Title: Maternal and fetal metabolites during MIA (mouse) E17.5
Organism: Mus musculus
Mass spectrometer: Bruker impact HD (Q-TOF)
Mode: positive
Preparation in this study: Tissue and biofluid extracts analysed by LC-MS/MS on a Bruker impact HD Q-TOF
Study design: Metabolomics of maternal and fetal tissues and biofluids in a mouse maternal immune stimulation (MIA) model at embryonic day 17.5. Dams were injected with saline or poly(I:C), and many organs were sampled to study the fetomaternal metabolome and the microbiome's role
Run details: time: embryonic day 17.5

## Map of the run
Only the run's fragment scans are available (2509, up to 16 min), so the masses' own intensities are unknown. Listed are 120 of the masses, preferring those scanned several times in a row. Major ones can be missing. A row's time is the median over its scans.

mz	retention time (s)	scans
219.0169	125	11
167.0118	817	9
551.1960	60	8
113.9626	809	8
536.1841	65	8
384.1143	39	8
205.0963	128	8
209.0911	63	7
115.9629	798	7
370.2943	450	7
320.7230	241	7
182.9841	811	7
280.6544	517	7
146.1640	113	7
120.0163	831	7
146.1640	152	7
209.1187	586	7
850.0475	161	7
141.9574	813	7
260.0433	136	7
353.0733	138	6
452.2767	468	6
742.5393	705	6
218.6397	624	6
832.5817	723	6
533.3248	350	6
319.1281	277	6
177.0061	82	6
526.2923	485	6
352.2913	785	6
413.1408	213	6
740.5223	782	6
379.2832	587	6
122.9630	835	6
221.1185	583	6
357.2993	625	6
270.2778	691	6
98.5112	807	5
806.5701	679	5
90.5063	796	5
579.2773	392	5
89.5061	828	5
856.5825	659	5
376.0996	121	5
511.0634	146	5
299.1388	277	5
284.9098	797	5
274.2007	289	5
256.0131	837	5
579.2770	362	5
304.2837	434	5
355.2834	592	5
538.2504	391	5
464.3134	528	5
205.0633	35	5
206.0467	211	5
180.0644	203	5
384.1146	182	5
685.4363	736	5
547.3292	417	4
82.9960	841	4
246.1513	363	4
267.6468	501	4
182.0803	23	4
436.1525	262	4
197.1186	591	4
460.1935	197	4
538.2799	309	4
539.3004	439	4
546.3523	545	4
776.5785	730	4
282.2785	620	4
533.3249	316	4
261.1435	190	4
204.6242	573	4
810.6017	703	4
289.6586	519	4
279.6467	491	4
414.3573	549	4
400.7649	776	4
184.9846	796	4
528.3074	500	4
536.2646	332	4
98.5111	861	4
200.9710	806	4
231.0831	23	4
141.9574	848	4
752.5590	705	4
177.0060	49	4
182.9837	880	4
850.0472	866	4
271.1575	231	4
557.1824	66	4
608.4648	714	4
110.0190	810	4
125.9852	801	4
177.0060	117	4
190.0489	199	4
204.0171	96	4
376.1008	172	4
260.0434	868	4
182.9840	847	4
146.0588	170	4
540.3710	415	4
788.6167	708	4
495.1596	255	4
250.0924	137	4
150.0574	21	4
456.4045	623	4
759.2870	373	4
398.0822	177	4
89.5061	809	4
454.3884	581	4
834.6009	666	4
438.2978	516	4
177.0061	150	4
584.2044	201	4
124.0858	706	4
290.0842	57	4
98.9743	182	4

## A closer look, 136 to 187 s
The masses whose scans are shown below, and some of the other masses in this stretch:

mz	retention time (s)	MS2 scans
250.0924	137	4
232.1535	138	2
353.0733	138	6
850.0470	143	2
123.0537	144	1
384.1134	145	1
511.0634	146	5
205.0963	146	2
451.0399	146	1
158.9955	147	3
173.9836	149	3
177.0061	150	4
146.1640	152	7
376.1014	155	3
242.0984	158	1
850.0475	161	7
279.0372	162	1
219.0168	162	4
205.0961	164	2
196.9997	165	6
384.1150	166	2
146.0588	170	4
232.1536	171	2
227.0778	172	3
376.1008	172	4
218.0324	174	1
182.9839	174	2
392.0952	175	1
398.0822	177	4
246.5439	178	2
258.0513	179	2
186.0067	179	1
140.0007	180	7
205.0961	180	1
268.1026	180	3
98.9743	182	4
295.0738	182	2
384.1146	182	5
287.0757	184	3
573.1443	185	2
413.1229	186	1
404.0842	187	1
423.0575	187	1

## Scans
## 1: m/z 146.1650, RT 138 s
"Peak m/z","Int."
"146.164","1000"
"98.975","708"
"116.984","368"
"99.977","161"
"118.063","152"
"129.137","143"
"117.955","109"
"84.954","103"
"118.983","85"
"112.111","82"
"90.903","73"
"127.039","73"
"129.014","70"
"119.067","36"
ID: Mass differences fit NH3 to 129.137. Formula: undetermined. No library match.

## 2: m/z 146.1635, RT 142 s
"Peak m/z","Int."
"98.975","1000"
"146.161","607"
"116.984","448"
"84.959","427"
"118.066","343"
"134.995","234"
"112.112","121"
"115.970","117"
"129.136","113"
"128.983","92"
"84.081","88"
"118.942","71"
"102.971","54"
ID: Mass differences fit NH3 to 129.136. Formula: undetermined. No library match.

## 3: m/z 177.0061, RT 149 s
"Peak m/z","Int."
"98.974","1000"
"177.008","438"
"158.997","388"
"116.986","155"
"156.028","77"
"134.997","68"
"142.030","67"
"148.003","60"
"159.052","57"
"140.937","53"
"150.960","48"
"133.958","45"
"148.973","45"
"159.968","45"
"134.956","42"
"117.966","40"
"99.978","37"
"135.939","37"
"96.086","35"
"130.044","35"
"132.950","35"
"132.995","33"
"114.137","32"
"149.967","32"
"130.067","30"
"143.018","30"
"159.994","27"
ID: Likely inorganic or metal-containing ion.

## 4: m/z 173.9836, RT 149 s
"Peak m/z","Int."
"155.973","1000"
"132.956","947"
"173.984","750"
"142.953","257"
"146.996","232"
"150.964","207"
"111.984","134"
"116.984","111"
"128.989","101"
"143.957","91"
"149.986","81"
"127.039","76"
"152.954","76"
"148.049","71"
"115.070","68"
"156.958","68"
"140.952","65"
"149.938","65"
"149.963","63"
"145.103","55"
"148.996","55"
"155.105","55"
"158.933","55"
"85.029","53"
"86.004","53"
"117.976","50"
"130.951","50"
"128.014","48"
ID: Likely inorganic or metal-containing ion.

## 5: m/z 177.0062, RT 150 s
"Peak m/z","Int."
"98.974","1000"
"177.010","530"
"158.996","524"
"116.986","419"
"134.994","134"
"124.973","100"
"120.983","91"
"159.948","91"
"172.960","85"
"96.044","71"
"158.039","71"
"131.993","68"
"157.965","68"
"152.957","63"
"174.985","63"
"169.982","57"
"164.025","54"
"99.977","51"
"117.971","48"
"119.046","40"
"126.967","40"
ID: Likely inorganic or metal-containing ion.

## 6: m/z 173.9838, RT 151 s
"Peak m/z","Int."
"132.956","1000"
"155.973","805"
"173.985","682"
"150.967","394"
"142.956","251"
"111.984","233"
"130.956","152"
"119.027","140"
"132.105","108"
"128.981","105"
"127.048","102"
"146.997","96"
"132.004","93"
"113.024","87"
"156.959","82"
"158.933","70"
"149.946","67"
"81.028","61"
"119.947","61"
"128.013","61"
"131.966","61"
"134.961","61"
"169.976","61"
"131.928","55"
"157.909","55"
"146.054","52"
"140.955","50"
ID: Likely inorganic or metal-containing ion.

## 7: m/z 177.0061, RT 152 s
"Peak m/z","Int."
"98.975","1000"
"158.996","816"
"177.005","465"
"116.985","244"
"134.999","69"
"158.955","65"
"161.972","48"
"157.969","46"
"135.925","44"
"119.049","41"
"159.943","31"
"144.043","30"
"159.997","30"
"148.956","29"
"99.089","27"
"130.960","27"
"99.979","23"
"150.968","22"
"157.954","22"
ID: Likely inorganic or metal-containing ion.

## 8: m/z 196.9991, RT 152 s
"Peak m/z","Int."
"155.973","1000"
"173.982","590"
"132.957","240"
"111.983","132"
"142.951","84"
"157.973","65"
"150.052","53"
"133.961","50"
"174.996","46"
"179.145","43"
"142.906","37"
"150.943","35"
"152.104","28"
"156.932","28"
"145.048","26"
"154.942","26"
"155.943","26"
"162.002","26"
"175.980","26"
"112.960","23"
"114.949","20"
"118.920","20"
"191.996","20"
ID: Likely inorganic or metal-containing ion.

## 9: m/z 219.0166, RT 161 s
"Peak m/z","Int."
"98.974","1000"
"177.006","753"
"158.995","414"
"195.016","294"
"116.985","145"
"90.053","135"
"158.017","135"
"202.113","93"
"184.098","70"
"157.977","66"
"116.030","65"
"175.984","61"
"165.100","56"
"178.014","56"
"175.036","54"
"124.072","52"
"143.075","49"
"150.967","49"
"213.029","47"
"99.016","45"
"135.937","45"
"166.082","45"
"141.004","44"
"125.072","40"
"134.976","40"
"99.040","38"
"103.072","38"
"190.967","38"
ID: Likely metal adduct ion.

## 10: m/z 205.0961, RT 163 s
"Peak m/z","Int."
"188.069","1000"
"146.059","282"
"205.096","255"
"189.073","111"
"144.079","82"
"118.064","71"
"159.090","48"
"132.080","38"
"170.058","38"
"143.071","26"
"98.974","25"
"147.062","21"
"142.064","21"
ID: [M+H]+ of Tryptophan (C11H12N2O2); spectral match. NC(Cc1c[nH]c2ccccc12)C(=O)O Alternative with the same formula: O=C(O)CNCc1c[nH]c2ccccc12.
Assigned peaks:
  205.096 C11H13N2O2+ (precursor)
  188.069 C11H10NO2+ loss of NH3
  146.059 C9H8NO+ loss of C2H5NO
  144.079 C10H10N+ loss of CH3NO2
  142.064 C10H8N+ loss of CH5NO2
  132.080 C9H10N+ loss of C2H3NO2
  118.064 C8H8N+ loss of C3H5NO2

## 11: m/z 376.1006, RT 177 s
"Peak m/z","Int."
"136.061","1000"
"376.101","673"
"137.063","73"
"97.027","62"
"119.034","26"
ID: Ion C12H19N5O7P+, likely [M+H]+ of C12H18N5O7P; structure open.
Structure candidates for C12H18N5O7P [M+H]+, most likely first:
  CCOP(=O)(O)OCC1OC(n2cnc3c(N)ncnc32)C(O)C1O, p=0.26
  something else, p=0.74
Assigned peaks:
  376.101 C12H19N5O7P+ (precursor)
  97.027 C5H5O2+

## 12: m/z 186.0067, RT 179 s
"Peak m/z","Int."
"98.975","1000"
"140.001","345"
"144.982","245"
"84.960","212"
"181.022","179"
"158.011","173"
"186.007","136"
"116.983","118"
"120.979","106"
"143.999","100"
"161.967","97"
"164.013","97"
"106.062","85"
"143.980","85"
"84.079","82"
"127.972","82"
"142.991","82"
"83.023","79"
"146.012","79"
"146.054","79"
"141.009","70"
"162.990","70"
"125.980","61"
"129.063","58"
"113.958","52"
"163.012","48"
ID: Mass differences fit CO to 158.011, CH2O2 to 140.001. Fragments with one fitting formula: 83.023 C3H3N2O+. Formula: undetermined. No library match.

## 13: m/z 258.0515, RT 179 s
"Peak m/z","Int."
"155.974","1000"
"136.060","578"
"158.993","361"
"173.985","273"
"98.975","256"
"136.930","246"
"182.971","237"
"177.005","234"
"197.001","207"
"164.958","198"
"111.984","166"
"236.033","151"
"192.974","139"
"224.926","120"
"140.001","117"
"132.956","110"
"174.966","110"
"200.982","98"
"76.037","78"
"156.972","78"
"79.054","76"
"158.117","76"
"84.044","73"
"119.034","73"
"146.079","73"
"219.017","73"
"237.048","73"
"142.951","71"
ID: Fragments with one fitting formula: 84.044 C4H6NO+, 79.054 C6H7+. Formula: undetermined. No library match.

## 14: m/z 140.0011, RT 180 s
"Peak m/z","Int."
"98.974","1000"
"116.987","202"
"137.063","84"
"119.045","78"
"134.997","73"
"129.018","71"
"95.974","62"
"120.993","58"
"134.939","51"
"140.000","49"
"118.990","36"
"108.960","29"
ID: Likely inorganic or metal-containing ion.

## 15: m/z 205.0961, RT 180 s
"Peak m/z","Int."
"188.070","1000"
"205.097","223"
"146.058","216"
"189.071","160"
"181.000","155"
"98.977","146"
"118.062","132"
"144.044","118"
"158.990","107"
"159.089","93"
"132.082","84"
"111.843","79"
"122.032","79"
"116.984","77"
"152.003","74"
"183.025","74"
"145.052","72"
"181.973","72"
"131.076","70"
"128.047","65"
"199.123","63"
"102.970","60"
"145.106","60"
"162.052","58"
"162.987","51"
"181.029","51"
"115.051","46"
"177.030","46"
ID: Best ion formula, uncertain: C11H13N2O2+.
Structure candidates for C11H12N2O2 [M+H]+, most likely first:
  Tryptophan, NC(Cc1c[nH]c2ccccc12)C(=O)O, p=0.26
  2-(1H-indol-3-ylmethylamino)acetic acid, O=C(O)CNCc1c[nH]c2ccccc12, p=0.06
  something else, p=0.68
Assigned peaks:
  205.097 C11H13N2O2+ (precursor)
  188.070 C11H10NO2+ loss of NH3
  144.044 C9H6NO+ loss of C2H7NO

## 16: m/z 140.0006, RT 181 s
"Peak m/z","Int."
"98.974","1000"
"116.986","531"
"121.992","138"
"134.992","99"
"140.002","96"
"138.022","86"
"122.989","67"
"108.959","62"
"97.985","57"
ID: Likely inorganic or metal-containing ion.

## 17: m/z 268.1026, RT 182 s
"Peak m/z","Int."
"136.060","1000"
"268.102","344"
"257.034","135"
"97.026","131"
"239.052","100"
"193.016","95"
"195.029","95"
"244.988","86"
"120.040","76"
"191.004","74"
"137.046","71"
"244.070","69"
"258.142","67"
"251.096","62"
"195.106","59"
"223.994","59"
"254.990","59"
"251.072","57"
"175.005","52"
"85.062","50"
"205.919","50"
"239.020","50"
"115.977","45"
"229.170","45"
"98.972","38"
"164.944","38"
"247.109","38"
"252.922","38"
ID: Mass differences fit C5H8O4 to 136.060. Formula: undetermined. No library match.

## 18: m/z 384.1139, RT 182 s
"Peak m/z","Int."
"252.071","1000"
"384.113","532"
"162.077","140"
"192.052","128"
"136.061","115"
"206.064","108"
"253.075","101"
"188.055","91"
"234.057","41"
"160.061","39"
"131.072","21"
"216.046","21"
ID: S-N6-succinyladenosine, C14H17N5O8, [M+H]+, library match (level 2). SMILES O=C(O)CC(Nc1ncnc2c1ncn2C1OC(CO)C(O)C1O)C(=O)O.
Assigned peaks:
  384.113 C14H18N5O8+ (precursor)
  252.071 C9H10N5O4+ (*n1cnc2c(NC(CC(=O)O)C(=O)O)ncnc21)
  216.046 C3H10N3O8+ loss of C11H8N2
  206.064 C7H12NO6+ loss of C7H6N4O2
  192.052 C9H8N2O3+•
  162.077 C7H8N5+

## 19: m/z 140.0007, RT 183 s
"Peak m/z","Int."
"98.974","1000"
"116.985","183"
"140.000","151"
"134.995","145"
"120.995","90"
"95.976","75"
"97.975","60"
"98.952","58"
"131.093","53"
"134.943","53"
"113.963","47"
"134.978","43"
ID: Likely inorganic or metal-containing ion.

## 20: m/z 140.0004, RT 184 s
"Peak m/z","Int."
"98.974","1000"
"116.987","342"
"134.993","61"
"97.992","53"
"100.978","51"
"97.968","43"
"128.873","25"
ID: Likely inorganic or metal-containing ion.

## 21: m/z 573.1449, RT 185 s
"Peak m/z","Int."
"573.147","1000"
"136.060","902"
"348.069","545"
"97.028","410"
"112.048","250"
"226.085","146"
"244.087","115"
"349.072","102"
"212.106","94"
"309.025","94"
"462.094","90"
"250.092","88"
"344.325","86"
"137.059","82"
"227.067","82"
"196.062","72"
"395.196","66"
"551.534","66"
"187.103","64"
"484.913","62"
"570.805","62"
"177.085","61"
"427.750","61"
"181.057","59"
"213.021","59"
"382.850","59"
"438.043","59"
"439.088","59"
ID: Fragments with one fitting formula: 97.028 C5H5O2+. Formula: undetermined. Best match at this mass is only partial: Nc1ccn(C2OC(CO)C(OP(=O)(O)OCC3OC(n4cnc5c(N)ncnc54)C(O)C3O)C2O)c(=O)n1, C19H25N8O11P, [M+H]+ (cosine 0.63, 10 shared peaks).

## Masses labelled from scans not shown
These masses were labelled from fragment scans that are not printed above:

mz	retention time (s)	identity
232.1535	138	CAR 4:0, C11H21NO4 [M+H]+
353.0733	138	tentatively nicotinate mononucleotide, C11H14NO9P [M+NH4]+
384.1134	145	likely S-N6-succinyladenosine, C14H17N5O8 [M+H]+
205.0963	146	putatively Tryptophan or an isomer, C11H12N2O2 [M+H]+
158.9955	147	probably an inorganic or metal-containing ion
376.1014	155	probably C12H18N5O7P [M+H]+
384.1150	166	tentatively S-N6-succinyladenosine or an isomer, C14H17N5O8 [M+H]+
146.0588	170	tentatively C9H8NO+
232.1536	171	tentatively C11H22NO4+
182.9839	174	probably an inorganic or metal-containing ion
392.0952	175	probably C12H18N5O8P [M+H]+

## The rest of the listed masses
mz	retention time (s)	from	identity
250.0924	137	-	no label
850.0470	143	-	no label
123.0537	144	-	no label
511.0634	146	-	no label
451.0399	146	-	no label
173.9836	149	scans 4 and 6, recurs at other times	probably an inorganic or metal-containing ion (perhaps background, or a peak's tail)
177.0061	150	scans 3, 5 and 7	probably an inorganic or metal-containing ion
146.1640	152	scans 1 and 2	no label
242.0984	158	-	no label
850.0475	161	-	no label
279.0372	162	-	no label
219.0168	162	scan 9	probably a metal adduct ion
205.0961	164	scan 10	putatively Tryptophan or an isomer, C11H12N2O2 [M+H]+
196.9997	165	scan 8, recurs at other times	probably an inorganic or metal-containing ion (perhaps background, or a peak's tail)
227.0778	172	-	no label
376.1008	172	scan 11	probably C12H18N5O7P [M+H]+
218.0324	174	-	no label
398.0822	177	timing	probably [M+Na]+ of the molecule that gives 376.1008 (C12H18N5O7P)
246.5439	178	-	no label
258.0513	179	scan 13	no label
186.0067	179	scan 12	no label
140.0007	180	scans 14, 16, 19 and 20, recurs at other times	probably an inorganic or metal-containing ion (perhaps background, or a peak's tail)
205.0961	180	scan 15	tentatively C11H13N2O2+
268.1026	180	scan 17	no label
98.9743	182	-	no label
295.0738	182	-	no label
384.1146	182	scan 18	putatively S-N6-succinyladenosine, C14H17N5O8 [M+H]+
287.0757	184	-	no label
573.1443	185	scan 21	no label
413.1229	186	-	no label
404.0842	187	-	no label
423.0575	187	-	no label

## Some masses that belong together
- At 172 s, 2 masses probably come from one molecule, C12H18N5O7P: 376.1008 [M+H]+ and 398.0822 [M+Na]+.